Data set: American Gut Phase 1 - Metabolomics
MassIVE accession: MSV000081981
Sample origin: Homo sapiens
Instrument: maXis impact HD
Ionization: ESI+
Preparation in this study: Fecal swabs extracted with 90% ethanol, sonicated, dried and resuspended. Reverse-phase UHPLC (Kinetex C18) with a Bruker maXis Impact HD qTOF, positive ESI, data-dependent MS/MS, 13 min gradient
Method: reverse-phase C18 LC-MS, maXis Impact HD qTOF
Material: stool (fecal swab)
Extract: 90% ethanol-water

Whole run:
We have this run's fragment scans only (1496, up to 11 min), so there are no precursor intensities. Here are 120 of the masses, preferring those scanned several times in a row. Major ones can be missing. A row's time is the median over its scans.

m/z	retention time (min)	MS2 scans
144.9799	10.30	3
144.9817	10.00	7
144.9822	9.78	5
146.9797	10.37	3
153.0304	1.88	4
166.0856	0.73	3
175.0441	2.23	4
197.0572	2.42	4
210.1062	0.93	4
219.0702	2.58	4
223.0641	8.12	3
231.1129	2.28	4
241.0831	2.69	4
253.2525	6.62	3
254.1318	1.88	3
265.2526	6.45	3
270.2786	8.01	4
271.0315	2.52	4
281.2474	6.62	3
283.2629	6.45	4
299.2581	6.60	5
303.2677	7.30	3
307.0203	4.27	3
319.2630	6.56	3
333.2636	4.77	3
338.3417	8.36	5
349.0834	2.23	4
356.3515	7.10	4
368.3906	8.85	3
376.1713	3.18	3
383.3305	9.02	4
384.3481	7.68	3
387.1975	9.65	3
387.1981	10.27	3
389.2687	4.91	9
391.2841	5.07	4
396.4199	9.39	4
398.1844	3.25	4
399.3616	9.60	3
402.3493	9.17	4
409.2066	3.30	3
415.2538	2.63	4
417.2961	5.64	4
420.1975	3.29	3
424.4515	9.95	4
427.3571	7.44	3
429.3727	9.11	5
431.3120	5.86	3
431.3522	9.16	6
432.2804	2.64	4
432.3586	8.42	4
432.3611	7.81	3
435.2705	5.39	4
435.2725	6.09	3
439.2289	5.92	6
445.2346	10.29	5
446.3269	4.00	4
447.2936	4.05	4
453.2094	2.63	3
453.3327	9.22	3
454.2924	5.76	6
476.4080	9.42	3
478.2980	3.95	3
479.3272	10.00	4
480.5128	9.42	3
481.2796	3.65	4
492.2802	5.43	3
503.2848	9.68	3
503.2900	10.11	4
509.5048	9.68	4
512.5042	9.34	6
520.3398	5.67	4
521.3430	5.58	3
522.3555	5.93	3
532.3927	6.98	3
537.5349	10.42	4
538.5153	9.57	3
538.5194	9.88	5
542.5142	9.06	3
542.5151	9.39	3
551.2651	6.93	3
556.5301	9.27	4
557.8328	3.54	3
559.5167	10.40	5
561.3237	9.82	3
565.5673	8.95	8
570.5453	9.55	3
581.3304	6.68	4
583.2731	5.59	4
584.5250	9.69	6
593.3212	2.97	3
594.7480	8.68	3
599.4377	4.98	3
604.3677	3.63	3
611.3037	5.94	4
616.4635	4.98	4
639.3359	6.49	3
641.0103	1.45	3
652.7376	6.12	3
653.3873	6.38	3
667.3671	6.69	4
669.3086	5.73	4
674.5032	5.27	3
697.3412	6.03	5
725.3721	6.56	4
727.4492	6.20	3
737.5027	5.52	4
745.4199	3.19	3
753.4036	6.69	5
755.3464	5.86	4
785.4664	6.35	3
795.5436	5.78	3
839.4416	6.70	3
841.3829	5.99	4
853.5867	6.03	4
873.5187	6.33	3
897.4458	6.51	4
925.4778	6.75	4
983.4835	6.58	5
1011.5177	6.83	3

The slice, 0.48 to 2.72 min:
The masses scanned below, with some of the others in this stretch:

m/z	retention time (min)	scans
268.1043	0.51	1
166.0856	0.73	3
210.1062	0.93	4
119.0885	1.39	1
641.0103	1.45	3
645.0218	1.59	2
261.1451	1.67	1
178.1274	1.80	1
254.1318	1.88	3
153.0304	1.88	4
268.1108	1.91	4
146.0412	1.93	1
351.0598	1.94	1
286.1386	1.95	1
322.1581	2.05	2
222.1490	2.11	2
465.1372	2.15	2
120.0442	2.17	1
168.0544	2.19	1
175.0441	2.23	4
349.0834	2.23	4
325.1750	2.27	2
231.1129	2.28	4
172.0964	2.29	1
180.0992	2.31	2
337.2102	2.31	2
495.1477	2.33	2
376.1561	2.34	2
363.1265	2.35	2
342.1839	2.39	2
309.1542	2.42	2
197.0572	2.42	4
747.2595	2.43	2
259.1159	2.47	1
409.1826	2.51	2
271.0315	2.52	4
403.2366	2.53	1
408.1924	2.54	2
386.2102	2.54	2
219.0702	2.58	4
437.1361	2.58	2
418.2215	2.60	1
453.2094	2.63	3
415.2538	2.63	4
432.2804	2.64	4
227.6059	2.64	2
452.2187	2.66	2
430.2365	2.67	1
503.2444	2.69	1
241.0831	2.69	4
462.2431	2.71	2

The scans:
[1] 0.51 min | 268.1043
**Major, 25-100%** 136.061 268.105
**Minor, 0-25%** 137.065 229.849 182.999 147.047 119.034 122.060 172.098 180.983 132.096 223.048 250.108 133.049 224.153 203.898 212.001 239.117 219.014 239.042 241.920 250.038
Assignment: Neutral losses: C5H8O4 to 136.061. [M+H]+ of C10H13N5O4; a weak lead is Adenosine, Nc1ncnc2c1ncn2C1OC(CO)C(O)C1O or something close to it. Estimated probability 0.56. Likely class: Purine nucleosides. This scan alone may not settle the call.
Chance of each structure for C10H13N5O4 [M+H]+:
- 31% Adenosine, Nc1ncnc2c1ncn2C1OC(CO)C(O)C1O
- 12% 2-(6-aminopurin-9-yl)-5-methoxyoxolane-3,4-diol, COC1OC(n2cnc3c(N)ncnc32)C(O)C1O
- 3% 2-(6-aminopurin-9-yl)-2-(hydroxymethyl)oxolane-3,4-diol, Nc1ncnc2c1ncn2C1(CO)OCC(O)C1O
- 3% 2-(6-aminopurin-9-yl)oxane-3,4,5-triol, Nc1ncnc2c1ncn2C1OCC(O)C(O)C1O
- 51% something else

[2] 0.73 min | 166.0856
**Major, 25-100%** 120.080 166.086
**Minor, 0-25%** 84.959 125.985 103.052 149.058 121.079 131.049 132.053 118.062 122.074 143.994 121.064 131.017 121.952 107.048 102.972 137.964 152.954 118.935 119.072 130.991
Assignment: Neutral losses: CH2O2 to 120.080. Likely Phenylalanine, NC(Cc1ccccc1)C(=O)O (C9H11NO2, [M+H]+). Estimated probability 0.90. Likely class: Carboxylic acids and derivatives. This scan alone may not settle the call.
Chance of each structure for C9H11NO2 [M+H]+:
- 90% Phenylalanine, NC(Cc1ccccc1)C(=O)O
- 10% something else

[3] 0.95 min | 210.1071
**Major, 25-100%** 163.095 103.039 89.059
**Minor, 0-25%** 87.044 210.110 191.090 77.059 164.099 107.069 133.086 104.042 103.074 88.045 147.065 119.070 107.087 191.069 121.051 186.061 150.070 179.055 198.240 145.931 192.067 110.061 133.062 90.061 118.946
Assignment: By mass alone: 107.069 C4H11O3+, 103.039 C4H7O3+, 77.059 C3H9O2+. Ranked ion formulas (unconfirmed): C6H16N3O5+ 0.24.

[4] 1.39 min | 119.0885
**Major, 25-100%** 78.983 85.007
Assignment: Tentative composition C6H15S+. This scan alone may not settle the call.

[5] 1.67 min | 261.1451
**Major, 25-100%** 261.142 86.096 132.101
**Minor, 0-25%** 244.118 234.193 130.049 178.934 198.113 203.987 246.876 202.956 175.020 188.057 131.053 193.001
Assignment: Neutral losses: NH3 to 244.118, C5H7NO3 to 132.101. By mass alone: 86.096 C5H12N+. Ranked ion formulas (unconfirmed): C11H21N2O5+ 0.88. The first would be C11H20N2O5 as [M+H]+. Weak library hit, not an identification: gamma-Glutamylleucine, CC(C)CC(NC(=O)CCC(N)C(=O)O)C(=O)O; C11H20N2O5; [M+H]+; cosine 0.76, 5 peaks.

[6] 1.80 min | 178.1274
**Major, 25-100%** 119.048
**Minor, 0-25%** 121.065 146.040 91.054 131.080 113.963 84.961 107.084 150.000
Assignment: By mass alone: 131.080 C5H11N2O2+.

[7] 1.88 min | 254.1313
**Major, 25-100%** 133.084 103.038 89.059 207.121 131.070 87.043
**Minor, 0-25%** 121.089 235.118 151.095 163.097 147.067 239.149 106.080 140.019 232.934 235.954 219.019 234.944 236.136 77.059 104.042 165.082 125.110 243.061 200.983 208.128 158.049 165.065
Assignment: No annotation.

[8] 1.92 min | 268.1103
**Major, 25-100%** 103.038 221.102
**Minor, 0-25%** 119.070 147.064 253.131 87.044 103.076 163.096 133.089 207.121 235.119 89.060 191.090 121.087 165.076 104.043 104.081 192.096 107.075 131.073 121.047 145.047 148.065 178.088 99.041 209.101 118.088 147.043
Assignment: By mass alone: 103.076 C5H11O2+, 87.044 C4H7O2+.

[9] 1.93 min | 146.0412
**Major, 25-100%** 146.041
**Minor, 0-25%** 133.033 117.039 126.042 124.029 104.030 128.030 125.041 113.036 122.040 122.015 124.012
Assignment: Neutral losses: H2O to 128.030, C2H2O to 104.030.

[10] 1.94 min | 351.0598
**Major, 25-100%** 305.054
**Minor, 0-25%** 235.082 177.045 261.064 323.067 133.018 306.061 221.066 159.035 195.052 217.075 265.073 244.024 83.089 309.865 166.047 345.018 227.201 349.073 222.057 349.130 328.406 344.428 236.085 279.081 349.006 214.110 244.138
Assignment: Neutral losses: CH2O2 to 305.054. Ranked ion formulas (unconfirmed): C10H15N4O8S+ 0.09.

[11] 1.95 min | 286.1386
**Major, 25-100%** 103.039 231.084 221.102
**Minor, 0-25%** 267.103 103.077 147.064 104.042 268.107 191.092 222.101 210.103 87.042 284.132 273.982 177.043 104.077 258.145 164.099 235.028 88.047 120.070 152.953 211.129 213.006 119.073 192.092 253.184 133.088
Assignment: Tentative composition C12H20N3O5+. This scan alone may not settle the call. Estimated probability 0.51.

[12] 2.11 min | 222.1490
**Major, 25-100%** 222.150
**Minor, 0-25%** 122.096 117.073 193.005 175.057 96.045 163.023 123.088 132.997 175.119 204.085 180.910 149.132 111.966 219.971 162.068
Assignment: By mass alone: 149.132 C11H17+, 122.096 C8H12N+, 96.045 C5H6NO+.

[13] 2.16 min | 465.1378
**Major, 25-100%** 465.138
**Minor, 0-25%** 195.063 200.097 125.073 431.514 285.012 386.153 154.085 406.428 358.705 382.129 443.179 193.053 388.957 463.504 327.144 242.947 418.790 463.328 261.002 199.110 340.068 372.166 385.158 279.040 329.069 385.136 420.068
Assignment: Tentative composition C20H26NaO11+. This scan alone may not settle the call.

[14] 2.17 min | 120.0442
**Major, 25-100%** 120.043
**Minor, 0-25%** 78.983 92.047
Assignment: Tentative composition C7H6NO+. This scan alone may not settle the call.

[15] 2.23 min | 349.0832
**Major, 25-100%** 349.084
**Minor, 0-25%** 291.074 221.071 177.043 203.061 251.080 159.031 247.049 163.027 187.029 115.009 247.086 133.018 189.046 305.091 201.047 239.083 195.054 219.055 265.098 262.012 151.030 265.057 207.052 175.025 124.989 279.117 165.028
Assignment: Probably not a sample metabolite as such: calcium adduct ion, CaC12H21O9+. Estimated probability 0.79.

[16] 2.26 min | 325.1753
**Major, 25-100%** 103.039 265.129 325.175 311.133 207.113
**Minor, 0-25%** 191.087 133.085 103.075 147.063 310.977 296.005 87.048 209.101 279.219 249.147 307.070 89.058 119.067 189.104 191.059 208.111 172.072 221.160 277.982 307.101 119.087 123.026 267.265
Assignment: Tentative composition C16H25N2O5+. This scan alone may not settle the call. Estimated probability 0.70.

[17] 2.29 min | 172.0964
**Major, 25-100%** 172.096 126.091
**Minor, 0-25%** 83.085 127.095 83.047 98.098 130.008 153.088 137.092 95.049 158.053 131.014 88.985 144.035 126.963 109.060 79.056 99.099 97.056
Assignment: Neutral losses: CH2O2 to 126.091. Likely formula C8H13NO3 ([M+H]+, ion C8H14NO3+). Estimated probability 0.90. Likely class: Carboxylic acids and derivatives. This scan alone may not settle the call.

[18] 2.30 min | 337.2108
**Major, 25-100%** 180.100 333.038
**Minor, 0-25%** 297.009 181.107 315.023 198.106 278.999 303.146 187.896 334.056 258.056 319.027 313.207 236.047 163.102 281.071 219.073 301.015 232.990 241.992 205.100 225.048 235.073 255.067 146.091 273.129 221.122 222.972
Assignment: Tentative composition C16H30N2NaO4+. This scan alone may not settle the call. Estimated probability 0.81.

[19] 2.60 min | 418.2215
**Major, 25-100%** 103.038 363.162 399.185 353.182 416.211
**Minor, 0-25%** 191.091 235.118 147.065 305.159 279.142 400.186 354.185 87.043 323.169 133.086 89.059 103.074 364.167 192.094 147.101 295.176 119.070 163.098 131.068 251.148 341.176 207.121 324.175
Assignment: By mass alone: 133.086 C6H13O3+, 103.038 C4H7O3+, 89.059 C4H9O2+, 87.043 C4H7O2+.

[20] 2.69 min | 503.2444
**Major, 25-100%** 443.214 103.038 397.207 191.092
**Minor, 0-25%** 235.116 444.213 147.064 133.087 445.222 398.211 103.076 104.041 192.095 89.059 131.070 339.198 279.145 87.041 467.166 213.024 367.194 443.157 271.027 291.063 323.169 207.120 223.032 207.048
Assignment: By mass alone: 103.076 C5H11O2+, 103.038 C4H7O3+, 89.059 C4H9O2+.

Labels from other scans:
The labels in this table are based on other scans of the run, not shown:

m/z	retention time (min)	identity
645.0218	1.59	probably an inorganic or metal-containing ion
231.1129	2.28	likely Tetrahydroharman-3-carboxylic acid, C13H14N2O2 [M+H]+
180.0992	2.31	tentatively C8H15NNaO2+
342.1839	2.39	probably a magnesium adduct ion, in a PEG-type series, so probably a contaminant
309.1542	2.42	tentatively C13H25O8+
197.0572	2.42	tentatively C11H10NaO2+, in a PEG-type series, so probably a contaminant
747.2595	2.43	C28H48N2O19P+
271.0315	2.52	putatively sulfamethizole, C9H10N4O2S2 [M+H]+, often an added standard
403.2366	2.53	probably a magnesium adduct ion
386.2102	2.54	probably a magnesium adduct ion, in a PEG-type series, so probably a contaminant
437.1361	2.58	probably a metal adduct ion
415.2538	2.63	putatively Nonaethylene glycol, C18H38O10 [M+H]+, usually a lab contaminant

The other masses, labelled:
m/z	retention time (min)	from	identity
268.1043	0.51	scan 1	tentatively Adenosine or an isomer, C10H13N5O4 [M+H]+
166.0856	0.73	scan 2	likely Phenylalanine, C9H11NO2 [M+H]+
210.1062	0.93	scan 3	no label
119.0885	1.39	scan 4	tentatively C6H15S+
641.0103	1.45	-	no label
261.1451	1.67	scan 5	no label
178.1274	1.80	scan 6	no label
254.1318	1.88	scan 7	no label
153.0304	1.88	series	likely a PEG-type polymer or detergent, in a series with steps of C2H4O
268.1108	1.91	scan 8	no label
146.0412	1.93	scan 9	no label
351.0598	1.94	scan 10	no label
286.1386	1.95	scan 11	tentatively C12H20N3O5+
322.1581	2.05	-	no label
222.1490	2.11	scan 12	no label
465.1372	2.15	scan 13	tentatively C20H26NaO11+
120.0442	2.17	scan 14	tentatively C7H6NO+
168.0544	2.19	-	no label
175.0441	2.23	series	likely a PEG-type polymer or detergent, in a series with steps of C2H4O
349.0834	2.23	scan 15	probably a calcium adduct ion
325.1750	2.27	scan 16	tentatively C16H25N2O5+
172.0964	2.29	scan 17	probably C8H13NO3 [M+H]+
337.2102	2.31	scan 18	tentatively C16H30N2NaO4+
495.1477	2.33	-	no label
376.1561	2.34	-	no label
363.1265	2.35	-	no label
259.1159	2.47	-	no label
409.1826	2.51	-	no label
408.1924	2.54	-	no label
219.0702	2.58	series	likely a PEG-type polymer or detergent, in a series with steps of C2H4O
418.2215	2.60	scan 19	no label
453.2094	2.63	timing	probably [M+K]+ of the molecule that gives 415.2538 (putatively Nonaethylene glycol), usually a lab contaminant
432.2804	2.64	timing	probably [M+NH4]+ of the molecule that gives 415.2538 (putatively Nonaethylene glycol), usually a lab contaminant
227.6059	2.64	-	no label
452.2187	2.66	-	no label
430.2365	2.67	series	likely a PEG-type polymer or detergent, in a series with steps of C2H4O
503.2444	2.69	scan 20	no label
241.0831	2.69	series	likely a PEG-type polymer or detergent, in a series with steps of C2H4O
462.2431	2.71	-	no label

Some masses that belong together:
- At 2.63 min, 3 masses probably come from one molecule, putatively Nonaethylene glycol (C18H38O10), usually a lab contaminant: 415.2538 [M+H]+, 432.2804 [M+NH4]+ and 453.2094 [M+K]+.